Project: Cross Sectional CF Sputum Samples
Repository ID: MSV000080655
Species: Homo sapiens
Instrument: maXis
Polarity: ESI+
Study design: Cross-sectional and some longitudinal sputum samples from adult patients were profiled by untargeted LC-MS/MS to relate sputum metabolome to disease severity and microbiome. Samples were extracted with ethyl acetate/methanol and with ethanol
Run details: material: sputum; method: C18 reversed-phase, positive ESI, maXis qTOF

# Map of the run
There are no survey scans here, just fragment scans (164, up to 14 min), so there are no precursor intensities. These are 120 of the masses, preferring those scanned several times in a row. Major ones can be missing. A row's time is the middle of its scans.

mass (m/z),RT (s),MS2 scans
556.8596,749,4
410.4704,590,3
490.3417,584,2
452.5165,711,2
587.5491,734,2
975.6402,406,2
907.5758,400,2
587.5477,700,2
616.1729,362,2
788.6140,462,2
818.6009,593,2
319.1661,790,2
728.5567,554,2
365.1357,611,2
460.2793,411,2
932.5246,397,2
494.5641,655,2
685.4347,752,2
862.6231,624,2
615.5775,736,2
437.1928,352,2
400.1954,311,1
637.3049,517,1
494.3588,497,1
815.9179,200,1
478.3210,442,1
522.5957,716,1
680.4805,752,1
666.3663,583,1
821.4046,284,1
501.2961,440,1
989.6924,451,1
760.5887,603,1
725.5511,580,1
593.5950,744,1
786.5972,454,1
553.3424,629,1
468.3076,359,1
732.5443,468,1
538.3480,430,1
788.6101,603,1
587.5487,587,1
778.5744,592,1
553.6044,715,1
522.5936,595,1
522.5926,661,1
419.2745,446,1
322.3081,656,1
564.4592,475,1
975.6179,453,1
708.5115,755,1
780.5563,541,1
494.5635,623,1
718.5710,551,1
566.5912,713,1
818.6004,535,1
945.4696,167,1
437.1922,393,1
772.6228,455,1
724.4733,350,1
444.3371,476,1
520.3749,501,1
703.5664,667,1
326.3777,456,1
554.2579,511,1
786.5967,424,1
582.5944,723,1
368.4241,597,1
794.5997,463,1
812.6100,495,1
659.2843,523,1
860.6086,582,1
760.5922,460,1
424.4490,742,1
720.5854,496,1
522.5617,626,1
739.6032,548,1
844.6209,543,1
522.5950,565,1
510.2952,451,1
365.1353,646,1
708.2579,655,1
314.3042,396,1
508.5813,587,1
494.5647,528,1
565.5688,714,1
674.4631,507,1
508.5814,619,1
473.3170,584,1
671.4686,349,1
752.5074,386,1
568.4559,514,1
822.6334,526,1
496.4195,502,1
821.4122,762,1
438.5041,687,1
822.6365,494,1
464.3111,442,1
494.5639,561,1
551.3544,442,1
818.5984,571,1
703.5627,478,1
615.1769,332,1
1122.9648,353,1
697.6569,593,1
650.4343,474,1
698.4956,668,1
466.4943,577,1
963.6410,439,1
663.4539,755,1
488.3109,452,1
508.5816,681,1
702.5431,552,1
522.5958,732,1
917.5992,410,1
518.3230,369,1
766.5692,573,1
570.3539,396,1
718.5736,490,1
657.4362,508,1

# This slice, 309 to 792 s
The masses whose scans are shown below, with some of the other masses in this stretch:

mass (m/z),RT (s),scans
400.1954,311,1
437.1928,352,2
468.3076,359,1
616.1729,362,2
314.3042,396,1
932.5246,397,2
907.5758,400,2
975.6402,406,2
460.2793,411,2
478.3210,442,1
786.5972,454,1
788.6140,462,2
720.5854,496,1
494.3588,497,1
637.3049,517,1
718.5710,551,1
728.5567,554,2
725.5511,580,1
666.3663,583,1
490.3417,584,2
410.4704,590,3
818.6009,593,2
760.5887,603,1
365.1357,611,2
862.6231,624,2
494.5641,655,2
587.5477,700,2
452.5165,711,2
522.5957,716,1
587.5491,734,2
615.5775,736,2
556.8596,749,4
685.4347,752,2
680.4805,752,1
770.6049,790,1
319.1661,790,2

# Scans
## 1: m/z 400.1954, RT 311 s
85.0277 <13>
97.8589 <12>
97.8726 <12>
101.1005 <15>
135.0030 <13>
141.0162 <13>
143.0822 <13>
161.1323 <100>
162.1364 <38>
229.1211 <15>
Tentatively CC(C)Cc1ccc(C(C)C(=O)OC2OC(C(=O)O)C(O)C(O)C2O)cc1 or a related isomer (C19H26O8, [M+NH4]+). Some main peaks are unassigned, so the spectrum may be mixed.

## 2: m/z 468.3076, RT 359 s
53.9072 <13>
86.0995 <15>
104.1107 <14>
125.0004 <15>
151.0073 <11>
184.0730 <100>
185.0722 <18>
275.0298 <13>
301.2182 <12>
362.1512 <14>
Ion formula C22H47NO7P+; adduct and structure open. Class: Glycerophospholipids.
Peak assignments: 125.0004 = C2H6O4P+; 301.2182 = C20H29O2+

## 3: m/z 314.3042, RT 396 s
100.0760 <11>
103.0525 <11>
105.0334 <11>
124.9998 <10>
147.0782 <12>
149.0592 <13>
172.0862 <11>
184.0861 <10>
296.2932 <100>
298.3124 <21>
Ion C19H40NO2+, likely [M+H]+ of C19H39NO2; structure open.
Peak assignments: 100.0760 = C5H10NO+; 296.2932 = C19H38NO+ (H2O lost)

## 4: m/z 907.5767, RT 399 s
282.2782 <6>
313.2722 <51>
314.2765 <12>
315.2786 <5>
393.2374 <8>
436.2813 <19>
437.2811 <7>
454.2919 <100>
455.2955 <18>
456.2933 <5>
Ion formula C42H89N2O14P2+; adduct and structure open. Class: Glycerophospholipids.
Peak assignments: 282.2782 = C18H36NO+; 313.2722 = C19H37O3+; 436.2813 = C21H43NO6P+

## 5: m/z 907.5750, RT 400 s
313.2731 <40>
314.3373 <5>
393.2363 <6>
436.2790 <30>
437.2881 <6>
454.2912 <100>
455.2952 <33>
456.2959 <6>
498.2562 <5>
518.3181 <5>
Ion formula C42H89N2O14P2+; adduct and structure open. Class: Glycerophospholipids.
Peak assignments: 313.2731 = C19H37O3+; 454.2912 = C21H45NO7P+

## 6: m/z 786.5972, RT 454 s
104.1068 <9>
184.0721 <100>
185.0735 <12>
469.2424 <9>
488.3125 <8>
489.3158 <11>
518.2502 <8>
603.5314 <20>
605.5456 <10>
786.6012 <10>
[M+H]+ of PC 36:2, C44H84NO8P (rule-based lipid annotation).
Peak assignments: 104.1068 = C5H14NO+; 488.3125 = C25H47NO6P+; 603.5314 = C39H71O4+ (C5H14NO4P lost); 786.6012 = precursor

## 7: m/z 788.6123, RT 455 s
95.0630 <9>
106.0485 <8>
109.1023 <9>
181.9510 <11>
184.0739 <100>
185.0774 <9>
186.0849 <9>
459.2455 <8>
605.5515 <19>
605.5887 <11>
Level 3: PC 36:1 | C44H86NO8P | [M+H]+.
Peak assignments: 109.1023 = C8H13+; 605.5515 = C39H73O4+ (C5H14NO4P lost); 605.5887 = C40H77O3+ (C4H10NO5P lost)

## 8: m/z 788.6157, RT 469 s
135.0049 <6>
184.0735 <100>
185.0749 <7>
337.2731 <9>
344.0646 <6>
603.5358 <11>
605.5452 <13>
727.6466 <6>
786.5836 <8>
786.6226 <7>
Fragments are those of a phosphatidylcholine. Mass fits PC 36:1, C44H86NO8P, as [M+H]+.
Peak assignments: 337.2731 = C21H37O3+; 603.5358 = C39H71O4+

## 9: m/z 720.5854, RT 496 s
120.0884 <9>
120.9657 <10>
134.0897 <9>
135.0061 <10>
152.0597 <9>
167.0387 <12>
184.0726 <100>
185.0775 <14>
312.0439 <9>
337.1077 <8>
ether phosphatidylcholine; PC O-32:0; C40H82NO7P; [M+H]+.

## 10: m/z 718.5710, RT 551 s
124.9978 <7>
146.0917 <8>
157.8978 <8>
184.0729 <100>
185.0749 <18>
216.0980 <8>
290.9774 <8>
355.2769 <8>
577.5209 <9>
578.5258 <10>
[M+H]+ of PC O-32:1, C40H80NO7P (rule-based lipid annotation).
Peak assignments: 216.0980 = C6H19NO5P+; 577.5209 = C37H69O4+; 578.5258 = C33H73NO4P+ (C7H8O3 lost)

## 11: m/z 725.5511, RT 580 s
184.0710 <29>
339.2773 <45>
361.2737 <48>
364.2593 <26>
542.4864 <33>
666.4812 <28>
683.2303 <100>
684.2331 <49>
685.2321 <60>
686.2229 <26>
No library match. Formula: undetermined. Precursor loses C3H9N to 666.4812.

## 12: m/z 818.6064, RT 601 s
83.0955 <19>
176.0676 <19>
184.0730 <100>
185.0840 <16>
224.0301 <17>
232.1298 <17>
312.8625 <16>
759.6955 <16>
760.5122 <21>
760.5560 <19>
ether phosphatidylcholine; PC O-40:7; C48H84NO7P; [M+H]+.
Peak assignments: 185.0840 = C12H11NO+•

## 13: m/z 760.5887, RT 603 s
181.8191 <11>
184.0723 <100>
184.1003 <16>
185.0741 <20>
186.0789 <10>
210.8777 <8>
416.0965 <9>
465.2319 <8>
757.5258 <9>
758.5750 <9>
Tentatively the lipid PC 34:1 (C42H82NO8P, [M+H]+). This scan alone may not settle the call.

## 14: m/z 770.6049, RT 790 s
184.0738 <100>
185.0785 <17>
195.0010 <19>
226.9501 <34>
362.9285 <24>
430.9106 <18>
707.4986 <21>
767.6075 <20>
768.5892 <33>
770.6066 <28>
Tentative composition C44H85NO7P+. Some main peaks are unassigned, so the spectrum may be mixed.

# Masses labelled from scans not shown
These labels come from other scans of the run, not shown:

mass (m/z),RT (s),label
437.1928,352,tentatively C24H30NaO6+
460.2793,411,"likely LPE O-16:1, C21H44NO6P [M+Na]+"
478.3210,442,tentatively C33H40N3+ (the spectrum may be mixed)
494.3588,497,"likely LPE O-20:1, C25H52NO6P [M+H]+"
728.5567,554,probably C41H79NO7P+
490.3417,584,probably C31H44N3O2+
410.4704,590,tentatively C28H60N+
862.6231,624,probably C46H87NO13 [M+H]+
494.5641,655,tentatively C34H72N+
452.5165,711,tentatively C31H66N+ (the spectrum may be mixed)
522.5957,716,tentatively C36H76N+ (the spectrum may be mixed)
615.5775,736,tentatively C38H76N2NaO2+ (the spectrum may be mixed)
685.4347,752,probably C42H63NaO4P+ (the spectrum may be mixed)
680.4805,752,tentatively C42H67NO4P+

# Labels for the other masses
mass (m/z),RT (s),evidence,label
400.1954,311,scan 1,"tentatively CC(C)Cc1ccc(C(C)C(=O)OC2OC(C(=O)O)C(O)C(O)C2O)cc1 or an isomer, C19H26O8 [M+NH4]+ (the spectrum may be mixed)"
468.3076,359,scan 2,C22H47NO7P+
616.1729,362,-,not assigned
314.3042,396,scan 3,probably C19H39NO2 [M+H]+
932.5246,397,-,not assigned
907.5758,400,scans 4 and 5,C42H89N2O14P2+
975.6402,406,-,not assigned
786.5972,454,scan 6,"PC 36:2, C44H84NO8P [M+H]+"
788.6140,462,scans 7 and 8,"PC 36:1, C44H86NO8P [M+H]+"
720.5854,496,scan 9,"PC O-32:0, C40H82NO7P [M+H]+"
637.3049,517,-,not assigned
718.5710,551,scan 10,"PC O-32:1, C40H80NO7P [M+H]+"
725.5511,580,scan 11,not assigned
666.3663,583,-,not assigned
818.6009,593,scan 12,"PC O-40:7, C48H84NO7P [M+H]+"
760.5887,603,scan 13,"tentatively PC 34:1, C42H82NO8P [M+H]+"
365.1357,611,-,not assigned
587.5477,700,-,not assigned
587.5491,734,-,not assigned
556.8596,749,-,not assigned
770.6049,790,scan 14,tentatively C44H85NO7P+ (the spectrum may be mixed)
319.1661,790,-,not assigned